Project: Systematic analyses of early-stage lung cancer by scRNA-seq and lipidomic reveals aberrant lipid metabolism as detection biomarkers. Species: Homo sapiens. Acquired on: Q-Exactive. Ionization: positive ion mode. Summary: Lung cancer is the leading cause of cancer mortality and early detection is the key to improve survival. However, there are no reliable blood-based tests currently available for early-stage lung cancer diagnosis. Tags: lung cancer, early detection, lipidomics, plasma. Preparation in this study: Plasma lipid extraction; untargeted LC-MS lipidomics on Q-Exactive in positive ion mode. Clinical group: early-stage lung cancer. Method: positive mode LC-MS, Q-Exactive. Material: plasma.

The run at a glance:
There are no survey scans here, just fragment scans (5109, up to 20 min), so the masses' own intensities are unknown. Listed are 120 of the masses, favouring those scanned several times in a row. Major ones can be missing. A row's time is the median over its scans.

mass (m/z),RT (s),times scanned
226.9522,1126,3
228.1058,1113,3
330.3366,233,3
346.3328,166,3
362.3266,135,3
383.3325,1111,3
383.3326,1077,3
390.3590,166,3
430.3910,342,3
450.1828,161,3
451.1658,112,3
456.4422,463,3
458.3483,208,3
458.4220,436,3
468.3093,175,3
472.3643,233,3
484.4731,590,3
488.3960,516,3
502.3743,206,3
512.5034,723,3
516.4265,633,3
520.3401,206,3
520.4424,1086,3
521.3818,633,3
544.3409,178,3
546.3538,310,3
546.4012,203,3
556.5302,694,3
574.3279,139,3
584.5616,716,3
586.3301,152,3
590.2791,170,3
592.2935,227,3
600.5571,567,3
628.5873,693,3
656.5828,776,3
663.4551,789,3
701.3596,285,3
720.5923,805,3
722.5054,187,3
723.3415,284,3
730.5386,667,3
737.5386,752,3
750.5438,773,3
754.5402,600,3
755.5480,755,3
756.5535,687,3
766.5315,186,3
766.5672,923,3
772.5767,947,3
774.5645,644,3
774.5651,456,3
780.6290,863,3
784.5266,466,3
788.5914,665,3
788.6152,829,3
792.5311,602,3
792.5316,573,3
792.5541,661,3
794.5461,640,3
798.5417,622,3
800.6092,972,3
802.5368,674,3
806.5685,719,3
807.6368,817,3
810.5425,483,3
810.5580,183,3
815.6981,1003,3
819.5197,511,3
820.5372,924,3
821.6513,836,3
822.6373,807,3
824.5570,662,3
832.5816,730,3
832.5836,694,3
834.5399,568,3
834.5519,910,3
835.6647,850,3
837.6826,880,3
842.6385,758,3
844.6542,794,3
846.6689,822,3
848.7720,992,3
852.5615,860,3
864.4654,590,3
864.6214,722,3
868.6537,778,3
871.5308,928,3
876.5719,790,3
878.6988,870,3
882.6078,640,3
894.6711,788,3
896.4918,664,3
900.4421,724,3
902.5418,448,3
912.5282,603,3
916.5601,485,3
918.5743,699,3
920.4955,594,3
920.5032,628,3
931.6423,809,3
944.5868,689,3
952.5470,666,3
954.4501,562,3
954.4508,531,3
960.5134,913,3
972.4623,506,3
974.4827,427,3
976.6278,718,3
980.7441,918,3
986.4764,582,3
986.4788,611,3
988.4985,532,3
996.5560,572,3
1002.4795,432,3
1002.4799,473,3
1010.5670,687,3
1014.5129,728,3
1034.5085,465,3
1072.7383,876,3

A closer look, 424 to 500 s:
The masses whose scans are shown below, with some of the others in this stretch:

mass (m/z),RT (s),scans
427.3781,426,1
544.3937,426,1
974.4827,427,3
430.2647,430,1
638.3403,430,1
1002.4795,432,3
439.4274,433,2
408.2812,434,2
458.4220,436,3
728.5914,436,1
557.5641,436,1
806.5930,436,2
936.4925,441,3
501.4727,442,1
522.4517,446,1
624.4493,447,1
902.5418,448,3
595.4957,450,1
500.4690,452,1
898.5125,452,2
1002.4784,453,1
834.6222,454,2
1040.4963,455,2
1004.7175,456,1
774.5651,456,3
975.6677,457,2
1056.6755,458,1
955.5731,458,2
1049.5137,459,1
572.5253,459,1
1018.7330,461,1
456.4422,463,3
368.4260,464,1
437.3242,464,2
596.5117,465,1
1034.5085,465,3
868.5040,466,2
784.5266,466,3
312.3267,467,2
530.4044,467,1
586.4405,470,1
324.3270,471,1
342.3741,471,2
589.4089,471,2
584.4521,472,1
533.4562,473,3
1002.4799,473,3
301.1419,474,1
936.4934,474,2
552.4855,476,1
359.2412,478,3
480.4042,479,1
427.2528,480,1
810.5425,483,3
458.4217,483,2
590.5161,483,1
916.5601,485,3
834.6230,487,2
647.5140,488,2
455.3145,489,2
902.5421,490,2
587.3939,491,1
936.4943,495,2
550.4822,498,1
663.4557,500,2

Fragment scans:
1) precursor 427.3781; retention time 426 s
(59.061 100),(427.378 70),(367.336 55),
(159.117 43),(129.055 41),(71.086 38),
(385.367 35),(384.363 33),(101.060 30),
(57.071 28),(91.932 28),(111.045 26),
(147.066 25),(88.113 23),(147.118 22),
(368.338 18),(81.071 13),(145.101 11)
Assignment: Tentative composition C26H51O4+.
Assigned peaks:
- 57.071 = C4H9+
- 71.086 = C5H11+
- 81.071 = C6H9+
- 101.060 = C5H9O2+
- 111.045 = C6H7O2+
- 129.055 = C6H9O3+
- 145.101 = C11H13+
- 147.066 = C6H11O4+
- 147.118 = C11H15+
- 159.117 = C12H15+
- 385.367 = C24H49O3+ (C2H2O lost)
- 427.378 = C26H51O4+ (precursor)

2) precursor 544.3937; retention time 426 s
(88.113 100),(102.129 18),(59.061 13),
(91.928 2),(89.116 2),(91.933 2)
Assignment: Fragments with one fitting formula: 102.129 C6H16N+, 88.113 C5H14N+, 59.061 C2H7N2+. No confident formula. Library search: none.

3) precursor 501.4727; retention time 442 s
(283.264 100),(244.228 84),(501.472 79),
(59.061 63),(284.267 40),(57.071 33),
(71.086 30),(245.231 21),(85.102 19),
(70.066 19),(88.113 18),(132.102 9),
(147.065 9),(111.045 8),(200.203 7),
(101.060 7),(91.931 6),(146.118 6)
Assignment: Fragments with one fitting formula: 88.113 C5H14N+, 85.102 C6H13+, 71.086 C5H11+, 70.066 C4H8N+, 59.061 C2H7N2+, 57.071 C4H9+. No confident formula. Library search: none.

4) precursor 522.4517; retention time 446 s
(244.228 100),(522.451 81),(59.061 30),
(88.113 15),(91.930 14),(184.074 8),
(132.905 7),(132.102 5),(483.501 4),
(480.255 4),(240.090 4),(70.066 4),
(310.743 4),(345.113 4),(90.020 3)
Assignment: Tentative composition C30H61NNaO4+. This ion alone may not settle the call.
Assigned peaks:
- 88.113 = C5H14N+
- 132.102 = C6H14NO2+
- 244.228 = C14H30NO2+
- 522.451 = C30H61NNaO4+ (precursor)

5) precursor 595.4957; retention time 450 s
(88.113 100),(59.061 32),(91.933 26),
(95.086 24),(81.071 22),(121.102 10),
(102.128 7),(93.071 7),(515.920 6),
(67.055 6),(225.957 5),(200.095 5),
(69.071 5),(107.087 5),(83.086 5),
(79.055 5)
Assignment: Tentative composition C36H67O6+. A better scan would help confirm this. Much of the strong signal is not assigned to this ion.

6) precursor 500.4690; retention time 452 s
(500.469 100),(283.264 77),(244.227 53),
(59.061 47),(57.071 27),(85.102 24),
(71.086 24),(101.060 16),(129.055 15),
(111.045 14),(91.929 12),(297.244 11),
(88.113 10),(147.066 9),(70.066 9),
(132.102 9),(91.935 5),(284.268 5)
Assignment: Tentative composition C30H62NO4+.
Assigned peaks:
- 57.071 = C4H9+
- 71.086 = C5H11+
- 85.102 = C6H13+
- 101.060 = C5H9O2+
- 111.045 = C6H7O2+
- 129.055 = C6H9O3+
- 147.066 = C6H11O4+
- 244.227 = C14H30NO2+
- 283.264 = C18H35O2+
- 500.469 = C30H62NO4+ (precursor)

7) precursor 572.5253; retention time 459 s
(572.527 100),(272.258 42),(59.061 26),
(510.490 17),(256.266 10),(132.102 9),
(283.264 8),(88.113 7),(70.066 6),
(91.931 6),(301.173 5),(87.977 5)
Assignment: Fragments with one fitting formula: 88.113 C5H14N+, 70.066 C4H8N+, 59.061 C2H7N2+. No confident formula. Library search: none.

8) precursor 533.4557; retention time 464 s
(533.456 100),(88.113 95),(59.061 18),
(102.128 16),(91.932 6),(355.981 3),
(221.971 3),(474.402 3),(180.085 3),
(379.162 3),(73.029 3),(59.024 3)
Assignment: The ion is C32H62NaO4+. This ion alone may not settle the call. Much of the strong signal is not assigned to this ion.

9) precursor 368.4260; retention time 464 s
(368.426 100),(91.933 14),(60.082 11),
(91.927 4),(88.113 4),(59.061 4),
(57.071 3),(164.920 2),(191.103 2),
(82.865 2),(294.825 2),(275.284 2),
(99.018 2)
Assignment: Tentative composition C25H54N+.

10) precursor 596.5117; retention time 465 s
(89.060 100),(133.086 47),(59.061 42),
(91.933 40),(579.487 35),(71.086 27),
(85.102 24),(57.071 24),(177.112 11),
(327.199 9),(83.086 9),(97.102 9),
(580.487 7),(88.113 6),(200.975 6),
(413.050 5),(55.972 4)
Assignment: Tentatively CCCCCCCCCCCCCCCCCCOCCOCCOCCOCCOCCOCCOCCO or a related isomer (C32H66O8, [M+NH4]+). Class: Organooxygen compounds.
Assigned peaks:
- 57.071 = C4H9+
- 71.086 = C5H11+
- 83.086 = C6H11+
- 85.102 = C6H13+
- 97.102 = C7H13+
- 579.487 = C32H67O8+ (NH3 lost)
- 580.487 = C31H66NO8+ (CH4 lost)

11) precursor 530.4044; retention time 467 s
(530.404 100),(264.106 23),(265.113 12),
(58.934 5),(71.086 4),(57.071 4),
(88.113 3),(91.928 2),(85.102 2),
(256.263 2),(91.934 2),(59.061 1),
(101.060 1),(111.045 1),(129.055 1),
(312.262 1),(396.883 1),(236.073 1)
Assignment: Fragments with one fitting formula: 88.113 C5H14N+, 85.102 C6H13+, 71.086 C5H11+, 59.061 C2H7N2+, 57.071 C4H9+. No confident formula. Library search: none.

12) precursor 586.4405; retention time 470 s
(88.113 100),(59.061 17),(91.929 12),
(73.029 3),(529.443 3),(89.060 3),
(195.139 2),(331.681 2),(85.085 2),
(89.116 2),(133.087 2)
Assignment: Fragments with one fitting formula: 88.113 C5H14N+, 59.061 C2H7N2+. No confident formula. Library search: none.

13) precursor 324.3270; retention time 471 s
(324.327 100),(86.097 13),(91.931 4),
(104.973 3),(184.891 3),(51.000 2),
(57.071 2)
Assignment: Tentative composition C21H42NO+.
Assigned peaks:
- 57.071 = C4H9+
- 86.097 = C5H12N+
- 324.327 = C21H42NO+ (precursor)
Structure candidates for C21H41NO [M+H]+, most likely first:
- 1-piperidin-1-ylhexadecan-1-one, CCCCCCCCCCCCCCCC(=O)N1CCCCC1, p=0.19
- other, p=0.81

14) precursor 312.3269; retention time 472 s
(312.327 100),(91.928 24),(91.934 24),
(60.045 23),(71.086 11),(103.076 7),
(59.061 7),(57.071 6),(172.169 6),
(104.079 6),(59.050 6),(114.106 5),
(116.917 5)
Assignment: Ion C20H42NO+, likely [M+H]+ of C20H41NO; structure open.

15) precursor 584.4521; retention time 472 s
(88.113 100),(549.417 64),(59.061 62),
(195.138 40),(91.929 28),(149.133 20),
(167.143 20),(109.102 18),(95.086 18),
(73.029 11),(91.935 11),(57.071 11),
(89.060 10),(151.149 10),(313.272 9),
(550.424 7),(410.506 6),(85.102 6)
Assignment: Tentative composition C33H62NO7+.
Assigned peaks:
- 57.071 = C4H9+
- 73.029 = C3H5O2+
- 85.102 = C6H13+
- 95.086 = C7H11+
- 109.102 = C8H13+
- 149.133 = C11H17+
- 151.149 = C11H19+
- 167.143 = C11H19O+
- 195.138 = C12H19O2+
- 549.417 = C33H57O6+ (H2O + NH3 lost)

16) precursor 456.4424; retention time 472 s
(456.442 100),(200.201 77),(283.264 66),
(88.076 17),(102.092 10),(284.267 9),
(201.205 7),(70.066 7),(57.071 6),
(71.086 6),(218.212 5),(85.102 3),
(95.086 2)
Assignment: Tentative composition C28H58NO3+.
Assigned peaks:
- 57.071 = C4H9+
- 71.086 = C5H11+
- 200.201 = C12H26NO+
- 218.212 = C12H28NO2+
- 283.264 = C18H35O2+ (C10H23NO lost)
- 456.442 = C28H58NO3+ (precursor)

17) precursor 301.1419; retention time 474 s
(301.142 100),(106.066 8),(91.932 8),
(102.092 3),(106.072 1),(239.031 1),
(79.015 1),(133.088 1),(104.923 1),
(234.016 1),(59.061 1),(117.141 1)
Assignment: Fragments with one fitting formula: 106.066 C7H8N+, 59.061 C2H7N2+. No confident formula. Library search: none.

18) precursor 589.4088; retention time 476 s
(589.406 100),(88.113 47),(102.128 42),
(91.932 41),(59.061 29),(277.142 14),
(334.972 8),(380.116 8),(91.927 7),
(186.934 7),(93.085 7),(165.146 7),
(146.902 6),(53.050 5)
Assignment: Tentative composition C33H58NaO7+. This ion alone may not settle the call. Much of the strong signal is not assigned to this ion.

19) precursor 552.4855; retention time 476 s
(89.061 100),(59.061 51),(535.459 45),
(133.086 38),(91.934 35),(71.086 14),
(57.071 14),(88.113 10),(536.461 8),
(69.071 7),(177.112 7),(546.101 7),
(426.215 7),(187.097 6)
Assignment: Tentatively CCCCCCCCCCCCCCCCCCOCCOCCOCCOCCOCCOCCO or a related isomer (C30H62O7, [M+NH4]+). Class: Organooxygen compounds.
Assigned peaks:
- 57.071 = C4H9+
- 69.071 = C5H9+
- 71.086 = C5H11+
- 187.097 = C9H15O4+
- 535.459 = C30H63O7+ (NH3 lost)

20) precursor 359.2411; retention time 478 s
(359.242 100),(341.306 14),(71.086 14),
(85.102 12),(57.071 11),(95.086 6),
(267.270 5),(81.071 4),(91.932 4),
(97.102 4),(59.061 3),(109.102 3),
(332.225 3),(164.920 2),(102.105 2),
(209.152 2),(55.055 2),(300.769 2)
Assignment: Ion C17H36NaO6+, likely [M+Na]+ of C17H36O6; structure open. Class: Organooxygen compounds. This ion alone may not settle the call.
Assigned peaks:
- 55.055 = C4H7+
- 57.071 = C4H9+
- 71.086 = C5H11+
- 81.071 = C6H9+
- 85.102 = C6H13+
- 95.086 = C7H11+
- 97.102 = C7H13+
- 109.102 = C8H13+
- 209.152 = C11H22NaO2+ (C6H14O4 lost)
- 359.242 = C17H36NaO6+ (precursor)

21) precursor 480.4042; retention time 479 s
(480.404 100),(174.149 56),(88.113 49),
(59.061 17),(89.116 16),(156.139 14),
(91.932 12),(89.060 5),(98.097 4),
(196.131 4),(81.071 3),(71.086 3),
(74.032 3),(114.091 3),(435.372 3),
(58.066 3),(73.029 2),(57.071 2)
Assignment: Tentative composition C27H55NNaO4+. Class: Fatty Acyls. This ion alone may not settle the call.
Assigned peaks:
- 57.071 = C4H9+
- 58.066 = C3H8N+
- 71.086 = C5H11+
- 73.029 = C3H5O2+
- 81.071 = C6H9+
- 88.113 = C5H14N+
- 98.097 = C6H12N+
- 114.091 = C6H12NO+
- 156.139 = C9H18NO+
- 174.149 = C9H20NO2+
- 196.131 = C9H19NNaO2+
- 480.404 = C27H55NNaO4+ (precursor)

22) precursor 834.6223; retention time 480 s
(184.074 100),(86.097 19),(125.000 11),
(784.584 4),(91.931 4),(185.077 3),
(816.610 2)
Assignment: A weak lead: PC 37:1;O2, C45H88NO10P, [M+H]+.
Assigned peaks:
- 86.097 = C5H12N+
- 125.000 = C2H6O4P+
- 184.074 = C5H15NO4P+

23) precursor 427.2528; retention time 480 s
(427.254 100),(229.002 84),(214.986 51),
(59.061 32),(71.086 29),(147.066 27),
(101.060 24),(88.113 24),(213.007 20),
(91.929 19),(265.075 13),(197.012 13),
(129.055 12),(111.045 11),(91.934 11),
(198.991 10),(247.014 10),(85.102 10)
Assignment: Fragments with one fitting formula: 88.113 C5H14N+, 85.102 C6H13+, 71.086 C5H11+, 59.061 C2H7N2+. No confident formula. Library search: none.

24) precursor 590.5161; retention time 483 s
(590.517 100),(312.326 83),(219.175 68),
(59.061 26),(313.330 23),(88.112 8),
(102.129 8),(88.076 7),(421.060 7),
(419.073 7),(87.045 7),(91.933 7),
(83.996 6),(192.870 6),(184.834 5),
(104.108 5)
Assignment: Fragments with one fitting formula: 104.108 C5H14NO+, 102.129 C6H16N+, 88.112 C5H14N+, 88.076 C4H10NO+, 87.045 C4H7O2+, 59.061 C2H7N2+. No confident formula. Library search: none.

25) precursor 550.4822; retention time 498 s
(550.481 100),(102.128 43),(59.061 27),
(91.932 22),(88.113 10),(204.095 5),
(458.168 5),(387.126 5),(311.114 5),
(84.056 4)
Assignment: The ion is C32H65NNaO4+. This ion alone may not settle the call.

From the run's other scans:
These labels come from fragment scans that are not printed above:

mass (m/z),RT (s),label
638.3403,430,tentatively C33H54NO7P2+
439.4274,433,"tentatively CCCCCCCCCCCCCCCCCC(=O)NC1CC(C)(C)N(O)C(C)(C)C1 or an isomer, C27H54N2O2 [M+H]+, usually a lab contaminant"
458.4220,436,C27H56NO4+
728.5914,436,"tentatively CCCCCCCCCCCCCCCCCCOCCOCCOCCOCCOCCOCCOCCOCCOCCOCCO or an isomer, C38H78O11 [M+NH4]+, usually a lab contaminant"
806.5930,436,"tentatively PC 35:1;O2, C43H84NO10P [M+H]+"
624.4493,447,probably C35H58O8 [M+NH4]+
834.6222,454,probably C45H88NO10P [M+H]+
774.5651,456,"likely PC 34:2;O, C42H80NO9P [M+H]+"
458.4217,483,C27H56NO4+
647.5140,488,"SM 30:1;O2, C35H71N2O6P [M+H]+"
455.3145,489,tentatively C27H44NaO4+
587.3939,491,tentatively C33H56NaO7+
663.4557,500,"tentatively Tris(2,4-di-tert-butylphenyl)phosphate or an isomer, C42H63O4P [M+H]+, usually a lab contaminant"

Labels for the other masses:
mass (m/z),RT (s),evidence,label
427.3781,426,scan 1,tentatively C26H51O4+
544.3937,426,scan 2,unassigned
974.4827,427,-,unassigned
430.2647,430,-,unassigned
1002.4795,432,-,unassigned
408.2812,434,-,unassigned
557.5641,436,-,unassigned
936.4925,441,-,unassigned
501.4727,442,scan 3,unassigned
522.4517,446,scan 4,tentatively C30H61NNaO4+
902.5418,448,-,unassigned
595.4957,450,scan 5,tentatively C36H67O6+ (the spectrum may be mixed)
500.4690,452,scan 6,tentatively C30H62NO4+
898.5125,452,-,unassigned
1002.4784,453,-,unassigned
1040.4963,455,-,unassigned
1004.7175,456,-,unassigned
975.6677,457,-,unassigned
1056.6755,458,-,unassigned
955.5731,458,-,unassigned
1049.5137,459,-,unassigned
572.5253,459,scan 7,unassigned
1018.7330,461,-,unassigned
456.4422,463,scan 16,tentatively C28H58NO3+
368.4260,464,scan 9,tentatively C25H54N+
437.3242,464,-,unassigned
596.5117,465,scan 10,"tentatively CCCCCCCCCCCCCCCCCCOCCOCCOCCOCCOCCOCCOCCO or an isomer, C32H66O8 [M+NH4]+, usually a lab contaminant"
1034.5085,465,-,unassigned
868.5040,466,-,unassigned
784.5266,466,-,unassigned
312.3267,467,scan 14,probably C20H41NO [M+H]+
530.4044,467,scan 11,unassigned
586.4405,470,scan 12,unassigned
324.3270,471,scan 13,tentatively C21H42NO+
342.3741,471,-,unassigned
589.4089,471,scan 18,tentatively C33H58NaO7+ (the spectrum may be mixed)
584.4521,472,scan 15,tentatively C33H62NO7+
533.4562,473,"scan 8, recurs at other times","probably C32H62NaO4+ (the spectrum may be mixed) (perhaps background, or a peak's tail)"
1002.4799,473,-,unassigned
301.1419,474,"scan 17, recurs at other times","unassigned (perhaps background, or a peak's tail)"
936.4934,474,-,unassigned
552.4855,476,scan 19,"tentatively CCCCCCCCCCCCCCCCCCOCCOCCOCCOCCOCCOCCO or an isomer, C30H62O7 [M+NH4]+, usually a lab contaminant"
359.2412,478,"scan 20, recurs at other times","probably C17H36O6 [M+Na]+ (perhaps background, or a peak's tail)"
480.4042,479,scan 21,tentatively C27H55NNaO4+
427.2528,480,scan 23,unassigned
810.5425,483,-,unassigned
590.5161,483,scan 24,unassigned
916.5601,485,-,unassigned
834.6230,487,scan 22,"tentatively PC 37:1;O2, C45H88NO10P [M+H]+"
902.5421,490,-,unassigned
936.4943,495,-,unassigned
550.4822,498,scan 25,probably C32H65NNaO4+